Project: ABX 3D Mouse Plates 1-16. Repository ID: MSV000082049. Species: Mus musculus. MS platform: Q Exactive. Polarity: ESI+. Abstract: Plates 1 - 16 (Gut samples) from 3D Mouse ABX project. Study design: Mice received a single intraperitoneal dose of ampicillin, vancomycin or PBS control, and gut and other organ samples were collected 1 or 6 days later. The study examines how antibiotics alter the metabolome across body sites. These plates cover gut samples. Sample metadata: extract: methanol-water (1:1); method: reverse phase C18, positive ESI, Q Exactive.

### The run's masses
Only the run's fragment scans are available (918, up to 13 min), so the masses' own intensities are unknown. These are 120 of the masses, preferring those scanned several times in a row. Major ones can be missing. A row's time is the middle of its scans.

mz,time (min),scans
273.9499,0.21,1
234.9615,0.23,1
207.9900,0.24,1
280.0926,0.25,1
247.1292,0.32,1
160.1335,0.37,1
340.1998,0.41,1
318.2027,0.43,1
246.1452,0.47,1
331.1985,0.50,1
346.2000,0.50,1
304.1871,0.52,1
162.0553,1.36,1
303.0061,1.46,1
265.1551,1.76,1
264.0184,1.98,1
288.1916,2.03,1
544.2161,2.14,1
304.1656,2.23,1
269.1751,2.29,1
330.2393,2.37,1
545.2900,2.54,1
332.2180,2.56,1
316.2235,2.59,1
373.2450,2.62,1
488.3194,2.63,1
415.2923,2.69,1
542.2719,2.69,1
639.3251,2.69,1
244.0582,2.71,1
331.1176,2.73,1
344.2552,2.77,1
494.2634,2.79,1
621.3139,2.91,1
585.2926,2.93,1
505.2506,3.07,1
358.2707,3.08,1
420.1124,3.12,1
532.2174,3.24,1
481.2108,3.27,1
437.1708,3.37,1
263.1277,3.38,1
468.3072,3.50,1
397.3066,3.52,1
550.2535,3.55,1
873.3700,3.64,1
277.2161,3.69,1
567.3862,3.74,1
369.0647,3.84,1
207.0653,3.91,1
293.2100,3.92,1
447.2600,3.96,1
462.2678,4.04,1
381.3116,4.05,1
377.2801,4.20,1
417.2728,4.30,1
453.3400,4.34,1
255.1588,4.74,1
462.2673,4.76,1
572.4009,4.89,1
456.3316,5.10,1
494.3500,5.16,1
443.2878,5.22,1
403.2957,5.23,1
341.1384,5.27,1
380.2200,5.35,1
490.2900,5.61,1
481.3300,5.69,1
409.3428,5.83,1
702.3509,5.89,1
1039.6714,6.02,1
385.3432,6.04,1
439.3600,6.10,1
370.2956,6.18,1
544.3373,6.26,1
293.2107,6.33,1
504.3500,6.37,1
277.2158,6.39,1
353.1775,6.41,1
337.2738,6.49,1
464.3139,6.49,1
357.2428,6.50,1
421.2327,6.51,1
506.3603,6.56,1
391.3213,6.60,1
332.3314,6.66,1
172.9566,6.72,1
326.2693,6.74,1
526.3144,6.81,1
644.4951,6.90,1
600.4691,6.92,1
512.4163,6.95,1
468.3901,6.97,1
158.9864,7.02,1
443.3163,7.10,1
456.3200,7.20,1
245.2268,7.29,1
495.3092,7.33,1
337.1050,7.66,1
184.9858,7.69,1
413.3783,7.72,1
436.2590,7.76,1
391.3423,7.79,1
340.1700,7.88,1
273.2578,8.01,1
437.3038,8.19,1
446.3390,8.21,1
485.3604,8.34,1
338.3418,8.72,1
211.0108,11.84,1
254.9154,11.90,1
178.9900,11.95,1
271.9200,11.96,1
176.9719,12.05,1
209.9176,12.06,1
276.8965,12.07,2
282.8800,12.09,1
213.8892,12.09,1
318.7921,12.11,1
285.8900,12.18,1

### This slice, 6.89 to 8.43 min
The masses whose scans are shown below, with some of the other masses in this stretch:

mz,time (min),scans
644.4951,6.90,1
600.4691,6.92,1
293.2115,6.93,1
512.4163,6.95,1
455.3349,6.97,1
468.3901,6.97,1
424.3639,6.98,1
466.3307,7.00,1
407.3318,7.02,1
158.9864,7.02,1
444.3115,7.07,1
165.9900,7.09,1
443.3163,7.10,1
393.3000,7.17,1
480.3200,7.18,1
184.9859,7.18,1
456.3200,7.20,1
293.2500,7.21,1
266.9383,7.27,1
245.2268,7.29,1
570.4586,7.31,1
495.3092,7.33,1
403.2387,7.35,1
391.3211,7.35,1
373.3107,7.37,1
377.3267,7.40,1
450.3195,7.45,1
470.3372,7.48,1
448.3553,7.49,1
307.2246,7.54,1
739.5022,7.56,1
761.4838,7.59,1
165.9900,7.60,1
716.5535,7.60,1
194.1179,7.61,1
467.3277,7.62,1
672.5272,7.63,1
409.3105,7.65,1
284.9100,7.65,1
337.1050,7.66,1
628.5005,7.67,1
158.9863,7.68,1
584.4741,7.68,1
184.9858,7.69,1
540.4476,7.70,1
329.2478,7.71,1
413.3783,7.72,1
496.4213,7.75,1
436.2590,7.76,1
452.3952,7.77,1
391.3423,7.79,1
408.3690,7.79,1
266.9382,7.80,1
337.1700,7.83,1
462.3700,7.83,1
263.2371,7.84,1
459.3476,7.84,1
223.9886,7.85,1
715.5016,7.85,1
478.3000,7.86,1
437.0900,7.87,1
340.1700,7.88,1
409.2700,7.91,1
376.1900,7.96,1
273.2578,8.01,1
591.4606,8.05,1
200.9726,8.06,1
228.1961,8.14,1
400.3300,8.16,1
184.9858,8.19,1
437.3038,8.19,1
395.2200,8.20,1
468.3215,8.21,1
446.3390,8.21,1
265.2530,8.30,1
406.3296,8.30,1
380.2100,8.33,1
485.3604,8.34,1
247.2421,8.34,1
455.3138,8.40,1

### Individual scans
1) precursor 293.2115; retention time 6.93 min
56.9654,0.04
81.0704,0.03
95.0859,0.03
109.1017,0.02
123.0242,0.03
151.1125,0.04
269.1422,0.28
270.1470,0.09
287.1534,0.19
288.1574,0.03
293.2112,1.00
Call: Ion formula probably C18H29O3+. This spectrum alone may not be enough to confirm it.

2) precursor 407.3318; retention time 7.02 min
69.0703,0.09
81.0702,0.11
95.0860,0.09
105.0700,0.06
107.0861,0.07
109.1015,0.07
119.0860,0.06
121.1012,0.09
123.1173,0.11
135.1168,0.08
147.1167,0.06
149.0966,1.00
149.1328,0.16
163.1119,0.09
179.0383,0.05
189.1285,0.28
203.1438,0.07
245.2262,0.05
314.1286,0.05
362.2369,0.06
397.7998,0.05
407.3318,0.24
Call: Formula candidates: C29H43O+, score 0.82. Assuming C29H43O+: fragment formulas: 245.2262 C18H29+, 203.1438 C14H19O+, 189.1285 C13H17O+, 163.1119 C11H15O+, 149.1328 C11H17+, 149.0966 C10H13O+, 147.1167 C11H15+, 135.1168 C10H15+, 123.1173 C9H15+, 121.1012 C9H13+, 119.0860 C9H11+, 109.1015 C8H13+, 107.0861 C8H11+, 105.0700 C8H9+, 95.0860 C7H11+, 81.0702 C6H9+, 69.0703 C5H9+.

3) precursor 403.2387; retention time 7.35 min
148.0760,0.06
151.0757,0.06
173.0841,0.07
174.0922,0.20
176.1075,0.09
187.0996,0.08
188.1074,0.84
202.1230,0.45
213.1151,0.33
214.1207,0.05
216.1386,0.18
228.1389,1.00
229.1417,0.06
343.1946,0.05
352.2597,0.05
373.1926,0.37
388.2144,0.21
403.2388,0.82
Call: Ion formula probably C26H31N2O2+.
Assigned peaks: m/z 403.2388 C26H31N2O2+ precursor; m/z 388.2144 C25H28N2O2+•; m/z 373.1926 C24H25N2O2+ loss of C2H6; m/z 228.1389 C15H18NO+; m/z 216.1386 C14H18NO+; m/z 213.1151 C14H15NO+•; m/z 202.1230 C13H16NO+; m/z 188.1074 C12H14NO+; m/z 176.1075 C11H14NO+; m/z 174.0922 C11H12NO+; m/z 151.0757 C9H11O2+; m/z 148.0760 C9H10NO+

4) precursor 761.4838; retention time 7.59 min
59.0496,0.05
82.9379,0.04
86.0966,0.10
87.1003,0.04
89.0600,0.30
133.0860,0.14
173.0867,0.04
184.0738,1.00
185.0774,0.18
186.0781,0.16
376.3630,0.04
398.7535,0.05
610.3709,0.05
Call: By mass alone: 89.0600 C4H9O2+, 86.0966 C5H12N+. Often a marker: 89.0600 (polyethylene glycol unit); isomers are possible.

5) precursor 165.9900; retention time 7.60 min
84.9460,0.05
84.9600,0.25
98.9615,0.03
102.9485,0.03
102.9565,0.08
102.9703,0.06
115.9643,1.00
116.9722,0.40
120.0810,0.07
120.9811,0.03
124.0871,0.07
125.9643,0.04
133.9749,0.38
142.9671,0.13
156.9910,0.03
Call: Likely inorganic or metal-containing ion.

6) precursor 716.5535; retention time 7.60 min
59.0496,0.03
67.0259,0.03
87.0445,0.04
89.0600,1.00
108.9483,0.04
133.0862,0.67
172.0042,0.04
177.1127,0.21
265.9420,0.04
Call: Ion C36H78NO12+, likely [M+NH4]+ of C36H74O12; structure open. Likely class: Organooxygen compounds.
Assigned peaks: m/z 177.1127 C8H17O4+; m/z 133.0862 C6H13O3+; m/z 89.0600 C4H9O2+; m/z 87.0445 C4H7O2+
Chance of each structure for C36H74O12 [M+NH4]+: CCCCCCCCCCCCCCOCCOCCOCCOCCOCCOCCOCCOCCOCCOCCOCCO, p=46%; none of these, p=54%

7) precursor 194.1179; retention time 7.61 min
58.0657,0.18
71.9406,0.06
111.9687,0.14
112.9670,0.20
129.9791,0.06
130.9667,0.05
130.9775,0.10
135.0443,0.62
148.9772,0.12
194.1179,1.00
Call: Ion C11H16NO2+, likely [M]+ of C11H16NO2; structure open.
Assigned peaks: m/z 194.1179 C11H16NO2+ precursor; m/z 135.0443 C8H7O2+ loss of C3H9N; m/z 58.0657 C3H8N+
Chance of each structure for C11H16NO2 [M]+: (4-carboxyphenyl)methyl-trimethylazanium, C[N+](C)(C)Cc1ccc(C(=O)O)cc1, p=40%; none of these, p=60%

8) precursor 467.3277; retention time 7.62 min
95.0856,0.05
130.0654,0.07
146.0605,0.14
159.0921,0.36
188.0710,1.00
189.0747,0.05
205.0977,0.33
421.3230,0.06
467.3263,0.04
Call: A weak lead: FA 18:2 amide of tryptophan, C29H42N2O3, [M+H]+.
Assigned peaks: m/z 467.3263 C29H43N2O3+ precursor; m/z 421.3230 C28H41N2O+ loss of CH2O2; m/z 205.0977 C11H13N2O2+; m/z 188.0710 C11H10NO2+; m/z 159.0921 C10H11N2+; m/z 146.0605 C9H8NO+; m/z 130.0654 C9H8N+; m/z 95.0856 C7H11+

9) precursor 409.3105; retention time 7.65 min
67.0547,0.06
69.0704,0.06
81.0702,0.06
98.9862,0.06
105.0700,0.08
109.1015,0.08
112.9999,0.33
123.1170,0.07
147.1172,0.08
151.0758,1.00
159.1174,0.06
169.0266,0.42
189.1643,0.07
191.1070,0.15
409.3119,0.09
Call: Ion formula probably C28H41O2+. This spectrum alone may not be enough to confirm it.
Assigned peaks: m/z 409.3119 C28H41O2+ precursor; m/z 191.1070 C12H15O2+; m/z 189.1643 C14H21+; m/z 159.1174 C12H15+; m/z 151.0758 C9H11O2+; m/z 147.1172 C11H15+; m/z 123.1170 C9H15+; m/z 109.1015 C8H13+; m/z 105.0700 C8H9+; m/z 81.0702 C6H9+; m/z 69.0704 C5H9+; m/z 67.0547 C5H7+

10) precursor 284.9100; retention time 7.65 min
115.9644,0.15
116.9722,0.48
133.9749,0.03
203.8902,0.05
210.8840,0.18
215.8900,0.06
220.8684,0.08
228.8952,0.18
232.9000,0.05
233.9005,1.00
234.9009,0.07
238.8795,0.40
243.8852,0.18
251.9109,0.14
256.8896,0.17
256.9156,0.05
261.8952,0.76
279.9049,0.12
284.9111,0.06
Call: Likely inorganic or metal-containing ion.

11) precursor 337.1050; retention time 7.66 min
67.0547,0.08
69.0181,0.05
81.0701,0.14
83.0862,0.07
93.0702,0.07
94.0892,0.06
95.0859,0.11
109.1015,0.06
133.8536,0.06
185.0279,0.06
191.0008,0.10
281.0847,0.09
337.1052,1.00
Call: Ion C18H18NaO5+, likely [M+Na]+ of C18H18O5; structure open.
Assigned peaks: m/z 337.1052 C18H18NaO5+ precursor; m/z 109.1015 C8H13+; m/z 95.0859 C7H11+; m/z 93.0702 C7H9+; m/z 83.0862 C6H11+; m/z 81.0701 C6H9+; m/z 67.0547 C5H7+
Chance of each structure for C18H18O5 [M+Na]+: COc1cc(O)c(C(=O)C=Cc2ccccc2OC)c(OC)c1, p=4%; COc1cccc(C=CC(=O)c2c(O)cccc2OC)c1OC, p=4%; 2'-Hydroxy-2,3,5'-trimethoxychalcone, COc1ccc(O)c(C(=O)C=Cc2cccc(OC)c2OC)c1, p=4%; none of these, p=88%

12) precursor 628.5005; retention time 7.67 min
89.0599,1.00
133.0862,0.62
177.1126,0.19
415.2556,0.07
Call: Tentatively CCCCCCCCCCCCCCOCCOCCOCCOCCOCCOCCOCCOCCOCCO or a related isomer (C32H66O10, [M+NH4]+).
Assigned peaks: m/z 415.2556 C18H39O10+; m/z 177.1126 C8H17O4+; m/z 133.0862 C6H13O3+; m/z 89.0599 C4H9O2+

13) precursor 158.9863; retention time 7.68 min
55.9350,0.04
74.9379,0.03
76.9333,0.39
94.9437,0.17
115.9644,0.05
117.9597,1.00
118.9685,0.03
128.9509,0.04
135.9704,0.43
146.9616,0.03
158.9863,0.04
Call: Likely inorganic or metal-containing ion.

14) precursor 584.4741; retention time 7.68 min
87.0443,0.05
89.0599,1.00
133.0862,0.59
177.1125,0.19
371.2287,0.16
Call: Tentatively CCCCCCCCCCCCCCOCCOCCOCCOCCOCCOCCOCCOCCO or a related isomer (C30H62O9, [M+NH4]+). Likely class: Organooxygen compounds.
Assigned peaks: m/z 371.2287 C16H35O9+; m/z 177.1125 C8H17O4+; m/z 133.0862 C6H13O3+; m/z 89.0599 C4H9O2+; m/z 87.0443 C4H7O2+

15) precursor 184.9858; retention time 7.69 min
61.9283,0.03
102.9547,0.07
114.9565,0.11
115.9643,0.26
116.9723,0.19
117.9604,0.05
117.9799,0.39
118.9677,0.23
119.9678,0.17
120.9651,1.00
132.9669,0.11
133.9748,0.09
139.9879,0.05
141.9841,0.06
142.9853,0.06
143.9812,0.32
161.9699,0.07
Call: Likely inorganic or metal-containing ion.

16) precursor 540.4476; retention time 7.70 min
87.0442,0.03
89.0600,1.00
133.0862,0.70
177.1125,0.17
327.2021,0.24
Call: Tentatively CCCCCCCCCCCCCCOCCOCCOCCOCCOCCOCCOCCO or a related isomer (C28H58O8, [M+NH4]+). Likely class: Organooxygen compounds.
Assigned peaks: m/z 327.2021 C14H31O8+

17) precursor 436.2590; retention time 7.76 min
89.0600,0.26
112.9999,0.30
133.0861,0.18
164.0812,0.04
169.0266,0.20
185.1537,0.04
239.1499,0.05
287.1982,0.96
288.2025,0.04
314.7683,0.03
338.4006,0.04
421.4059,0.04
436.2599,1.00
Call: By mass alone: 133.0861 C6H13O3+, 89.0600 C4H9O2+. Often a marker: 133.0861 (polyethylene glycol unit), 89.0600 (polyethylene glycol unit); isomers are possible.

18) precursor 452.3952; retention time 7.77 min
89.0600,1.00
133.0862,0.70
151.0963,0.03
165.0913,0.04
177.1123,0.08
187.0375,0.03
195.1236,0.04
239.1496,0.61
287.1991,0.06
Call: Likely CCCCCCCCCCCCCCOCCOCCOCCOCCOCCO or a close isomer (C24H50O6, [M+NH4]+). Likely class: Organooxygen compounds.
Assigned peaks: m/z 239.1496 C10H23O6+

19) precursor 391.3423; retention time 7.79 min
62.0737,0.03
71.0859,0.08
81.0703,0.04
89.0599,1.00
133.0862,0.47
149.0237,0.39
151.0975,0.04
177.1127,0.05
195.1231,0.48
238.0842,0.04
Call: Likely 2-[2-[2-(2-tetradecoxyethoxy)ethoxy]ethoxy]ethanol, CCCCCCCCCCCCCCOCCOCCOCCOCCO or a close isomer (C22H46O5, [M+H]+). Likely class: Organooxygen compounds.
Assigned peaks: m/z 195.1231 C8H19O5+; m/z 81.0703 C6H9+; m/z 71.0859 C5H11+

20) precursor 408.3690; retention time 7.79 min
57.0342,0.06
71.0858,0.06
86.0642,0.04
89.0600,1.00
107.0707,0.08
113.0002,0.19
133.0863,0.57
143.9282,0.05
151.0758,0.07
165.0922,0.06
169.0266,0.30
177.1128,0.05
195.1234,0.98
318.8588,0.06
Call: Comes out with scan 19, and the two masses fit one molecule, C22H46O5, as [M+H]+ there and [M+NH4]+ here. Tentatively 2-[2-[2-(2-tetradecoxyethoxy)ethoxy]ethoxy]ethanol, CCCCCCCCCCCCCCOCCOCCOCCOCCO or a related isomer (C22H46O5, [M+NH4]+). Likely class: Organooxygen compounds.
Assigned peaks: m/z 195.1234 C8H19O5+; m/z 107.0707 C4H11O3+; m/z 71.0858 C5H11+; m/z 57.0342 C3H5O+

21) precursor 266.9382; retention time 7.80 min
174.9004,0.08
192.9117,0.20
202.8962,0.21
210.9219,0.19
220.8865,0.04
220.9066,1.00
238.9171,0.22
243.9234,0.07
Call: Likely inorganic or metal-containing ion.

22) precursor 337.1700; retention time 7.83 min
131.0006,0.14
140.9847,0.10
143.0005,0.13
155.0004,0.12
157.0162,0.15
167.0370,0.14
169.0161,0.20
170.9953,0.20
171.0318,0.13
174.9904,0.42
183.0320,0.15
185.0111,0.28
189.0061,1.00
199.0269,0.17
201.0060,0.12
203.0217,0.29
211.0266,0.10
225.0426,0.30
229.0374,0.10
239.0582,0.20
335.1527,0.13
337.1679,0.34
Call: Reads as nickel adduct ion (NiC15H35O2S+).

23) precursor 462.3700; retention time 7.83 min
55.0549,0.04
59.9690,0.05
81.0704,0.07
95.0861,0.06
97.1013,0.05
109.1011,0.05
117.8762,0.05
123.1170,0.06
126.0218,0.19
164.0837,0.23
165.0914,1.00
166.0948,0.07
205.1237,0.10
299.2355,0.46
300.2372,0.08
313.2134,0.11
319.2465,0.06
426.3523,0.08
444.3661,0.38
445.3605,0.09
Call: By mass alone: 123.1170 C9H15+, 109.1011 C8H13+, 97.1013 C7H13+, 95.0861 C7H11+, 81.0704 C6H9+.

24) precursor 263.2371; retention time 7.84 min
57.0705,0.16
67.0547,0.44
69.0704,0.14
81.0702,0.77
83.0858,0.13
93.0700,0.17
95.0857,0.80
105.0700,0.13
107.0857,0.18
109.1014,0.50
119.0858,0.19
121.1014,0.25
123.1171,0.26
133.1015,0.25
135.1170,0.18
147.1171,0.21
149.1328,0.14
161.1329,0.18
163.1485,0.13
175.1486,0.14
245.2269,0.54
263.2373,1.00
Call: Composition C18H31O+; not identified further. Likely class: Fatty Acyls.
Assigned peaks: m/z 263.2373 C18H31O+ precursor; m/z 245.2269 C18H29+ loss of H2O; m/z 175.1486 C13H19+ loss of C5H12O; m/z 163.1485 C12H19+; m/z 161.1329 C12H17+; m/z 149.1328 C11H17+; m/z 147.1171 C11H15+; m/z 135.1170 C10H15+; m/z 133.1015 C10H13+; m/z 123.1171 C9H15+; m/z 121.1014 C9H13+; m/z 119.0858 C9H11+; m/z 109.1014 C8H13+; m/z 107.0857 C8H11+; m/z 105.0700 C8H9+; m/z 95.0857 C7H11+; m/z 93.0700 C7H9+; m/z 83.0858 C6H11+; m/z 81.0702 C6H9+; m/z 69.0704 C5H9+; m/z 67.0547 C5H7+; m/z 57.0705 C4H9+

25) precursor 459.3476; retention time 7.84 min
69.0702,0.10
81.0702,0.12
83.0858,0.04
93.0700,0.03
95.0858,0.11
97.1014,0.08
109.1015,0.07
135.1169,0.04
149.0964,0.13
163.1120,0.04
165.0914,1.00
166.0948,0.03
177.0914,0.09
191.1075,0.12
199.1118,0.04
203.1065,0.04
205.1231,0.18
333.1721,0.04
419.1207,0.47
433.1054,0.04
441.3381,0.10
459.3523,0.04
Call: Ion C29H47O4+, likely [M+H]+ of C29H46O4; structure open. Likely class: Prenol lipids.
Assigned peaks: m/z 459.3523 C29H47O4+ precursor; m/z 441.3381 C29H45O3+ loss of H2O; m/z 205.1231 C13H17O2+; m/z 203.1065 C13H15O2+; m/z 191.1075 C12H15O2+; m/z 177.0914 C11H13O2+; m/z 165.0914 C10H13O2+; m/z 163.1120 C11H15O+; m/z 149.0964 C10H13O+; m/z 135.1169 C10H15+; m/z 109.1015 C8H13+; m/z 97.1014 C7H13+; m/z 95.0858 C7H11+; m/z 81.0702 C6H9+; m/z 69.0702 C5H9+
Chance of each structure for C29H46O4 [M+H]+: CC(=CCCC(C)CCCC(C)CCCC1(C)CCc2c(C)c(O)c(C)c(C)c2O1)C(=O)O (in silico), p=9%; Cc1c(C)c2c(c(C=O)c1O)CCC(C)(C(=O)CCC(C)CCCC(C)CCCC(C)C)O2, p=7%; Cc1c(C)c2c(c(C)c1OCCCCC(=O)O)CCC(C)(C=CCC(C)CCCC(C)C)O2, p=4%; none of these, p=80%

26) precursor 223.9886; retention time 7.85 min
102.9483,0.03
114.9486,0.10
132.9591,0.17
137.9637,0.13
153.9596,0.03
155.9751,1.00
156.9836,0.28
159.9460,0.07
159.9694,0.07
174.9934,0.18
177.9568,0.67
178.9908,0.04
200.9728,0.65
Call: Likely inorganic or metal-containing ion.

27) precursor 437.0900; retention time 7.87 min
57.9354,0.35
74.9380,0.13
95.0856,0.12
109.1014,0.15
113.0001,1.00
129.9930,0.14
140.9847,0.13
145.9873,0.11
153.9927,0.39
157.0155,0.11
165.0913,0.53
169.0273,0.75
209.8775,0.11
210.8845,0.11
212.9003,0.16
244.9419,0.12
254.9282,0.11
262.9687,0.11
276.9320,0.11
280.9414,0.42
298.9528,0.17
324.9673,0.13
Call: By mass alone: 109.1014 C8H13+, 95.0856 C7H11+.

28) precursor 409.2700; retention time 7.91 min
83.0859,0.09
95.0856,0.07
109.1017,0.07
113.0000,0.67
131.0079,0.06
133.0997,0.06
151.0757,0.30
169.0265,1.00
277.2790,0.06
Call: By mass alone: 109.1017 C8H13+, 95.0856 C7H11+, 83.0859 C6H11+.

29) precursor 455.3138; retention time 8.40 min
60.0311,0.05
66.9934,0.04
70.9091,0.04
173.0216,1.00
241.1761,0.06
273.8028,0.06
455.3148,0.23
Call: Ion C27H44NaO4+, likely [M+Na]+ of C27H44O4; structure open.
Assigned peaks: m/z 455.3148 C27H44NaO4+ precursor; m/z 173.0216 C8H6NaO3+
Chance of each structure for C27H44O4 [M+Na]+: Gitogenin, CC1CCC2(OC1)OC1CC3C4CCC5CC(O)C(O)CC5(C)C4CCC3(C)C1C2C, p=15%; none of these, p=85%

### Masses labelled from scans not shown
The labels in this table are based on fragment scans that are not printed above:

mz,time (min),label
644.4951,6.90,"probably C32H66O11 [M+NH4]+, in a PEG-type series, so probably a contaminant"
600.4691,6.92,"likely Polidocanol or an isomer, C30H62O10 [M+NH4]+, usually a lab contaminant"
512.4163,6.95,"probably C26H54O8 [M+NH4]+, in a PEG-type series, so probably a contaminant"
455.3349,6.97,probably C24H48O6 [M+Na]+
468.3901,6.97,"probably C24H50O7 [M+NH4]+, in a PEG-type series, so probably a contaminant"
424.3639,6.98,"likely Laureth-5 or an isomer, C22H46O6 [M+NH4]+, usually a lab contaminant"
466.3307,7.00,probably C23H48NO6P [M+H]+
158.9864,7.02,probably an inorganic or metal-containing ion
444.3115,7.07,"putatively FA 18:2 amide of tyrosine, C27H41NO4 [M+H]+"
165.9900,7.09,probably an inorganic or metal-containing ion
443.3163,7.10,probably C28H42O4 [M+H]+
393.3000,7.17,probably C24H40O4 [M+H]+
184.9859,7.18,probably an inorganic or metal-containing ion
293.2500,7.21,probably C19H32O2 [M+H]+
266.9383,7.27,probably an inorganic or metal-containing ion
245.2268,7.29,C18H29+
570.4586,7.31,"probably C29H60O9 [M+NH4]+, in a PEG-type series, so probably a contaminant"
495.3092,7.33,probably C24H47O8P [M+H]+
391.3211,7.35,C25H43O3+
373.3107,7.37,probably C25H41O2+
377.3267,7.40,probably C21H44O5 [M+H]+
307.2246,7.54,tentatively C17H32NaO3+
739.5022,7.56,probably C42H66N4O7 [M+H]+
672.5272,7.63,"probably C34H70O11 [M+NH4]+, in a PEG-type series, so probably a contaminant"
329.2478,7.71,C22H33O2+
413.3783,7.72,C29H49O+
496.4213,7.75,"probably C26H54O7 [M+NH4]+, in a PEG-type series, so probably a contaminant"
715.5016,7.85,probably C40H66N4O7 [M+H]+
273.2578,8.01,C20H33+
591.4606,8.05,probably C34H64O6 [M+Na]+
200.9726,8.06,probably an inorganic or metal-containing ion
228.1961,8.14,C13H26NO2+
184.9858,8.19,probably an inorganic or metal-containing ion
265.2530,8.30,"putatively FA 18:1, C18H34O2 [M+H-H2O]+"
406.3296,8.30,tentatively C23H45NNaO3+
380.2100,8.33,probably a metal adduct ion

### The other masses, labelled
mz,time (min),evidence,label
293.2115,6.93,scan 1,tentatively C18H29O3+
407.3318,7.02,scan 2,no label
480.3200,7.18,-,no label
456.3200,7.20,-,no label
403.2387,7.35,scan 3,tentatively C26H31N2O2+
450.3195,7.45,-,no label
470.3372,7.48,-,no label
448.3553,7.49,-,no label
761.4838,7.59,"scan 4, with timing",probably [M+Na]+ of the molecule that gives 739.5022 (C42H66N4O7)
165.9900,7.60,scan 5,probably an inorganic or metal-containing ion
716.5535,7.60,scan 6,"probably C36H74O12 [M+NH4]+, in a PEG-type series, so probably a contaminant"
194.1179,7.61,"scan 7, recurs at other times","probably C11H16NO2 [M]+ (perhaps background, or a peak's tail)"
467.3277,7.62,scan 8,"tentatively FA 18:2 amide of tryptophan, C29H42N2O3 [M+H]+"
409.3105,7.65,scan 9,tentatively C28H41O2+
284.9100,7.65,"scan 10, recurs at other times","probably an inorganic or metal-containing ion (perhaps background, or a peak's tail)"
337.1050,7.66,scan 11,probably C18H18O5 [M+Na]+
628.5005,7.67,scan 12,"tentatively CCCCCCCCCCCCCCOCCOCCOCCOCCOCCOCCOCCOCCOCCO or an isomer, C32H66O10 [M+NH4]+, usually a lab contaminant"
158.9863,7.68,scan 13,probably an inorganic or metal-containing ion
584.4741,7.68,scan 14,"tentatively CCCCCCCCCCCCCCOCCOCCOCCOCCOCCOCCOCCOCCO or an isomer, C30H62O9 [M+NH4]+, usually a lab contaminant"
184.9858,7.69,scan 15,probably an inorganic or metal-containing ion
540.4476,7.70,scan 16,"tentatively CCCCCCCCCCCCCCOCCOCCOCCOCCOCCOCCOCCO or an isomer, C28H58O8 [M+NH4]+, usually a lab contaminant"
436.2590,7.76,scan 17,no label
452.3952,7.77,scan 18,"likely CCCCCCCCCCCCCCOCCOCCOCCOCCOCCO or an isomer, C24H50O6 [M+NH4]+, usually a lab contaminant"
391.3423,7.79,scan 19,"likely 2-[2-[2-(2-tetradecoxyethoxy)ethoxy]ethoxy]ethanol or an isomer, C22H46O5 [M+H]+, usually a lab contaminant"
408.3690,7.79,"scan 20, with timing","probably [M+NH4]+ of the molecule that gives 391.3423 (C22H46O5), usually a lab contaminant"
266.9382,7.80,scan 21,probably an inorganic or metal-containing ion
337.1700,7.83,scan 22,probably a nickel adduct ion
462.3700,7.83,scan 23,no label
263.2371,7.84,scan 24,C18H31O+
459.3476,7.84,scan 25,probably C29H46O4 [M+H]+
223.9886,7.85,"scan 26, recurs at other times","probably an inorganic or metal-containing ion (perhaps background, or a peak's tail)"
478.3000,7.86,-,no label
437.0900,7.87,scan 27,no label
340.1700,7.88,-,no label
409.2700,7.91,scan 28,no label
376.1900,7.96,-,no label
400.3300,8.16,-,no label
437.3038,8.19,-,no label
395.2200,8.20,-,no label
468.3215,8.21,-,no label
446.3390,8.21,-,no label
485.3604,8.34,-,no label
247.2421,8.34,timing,probably [M+H-2H2O]+ of the molecule that gives 265.2530 (putatively FA 18:1)
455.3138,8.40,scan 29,probably C27H44O4 [M+Na]+

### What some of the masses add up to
- At 7.56 min, 2 masses probably come from one molecule, C42H66N4O7: 739.5022 [M+H]+ and 761.4838 [M+Na]+.
- At 7.79 min, 2 masses probably come from one molecule, likely 2-[2-[2-(2-tetradecoxyethoxy)ethoxy]ethoxy]ethanol or an isomer (C22H46O5), usually a lab contaminant: 391.3423 [M+H]+ and 408.3690 [M+NH4]+.
- At 8.30 min, 2 masses probably come from one molecule, putatively FA 18:1 (C18H34O2): 265.2530 [M+H-H2O]+ and 247.2421 [M+H-2H2O]+.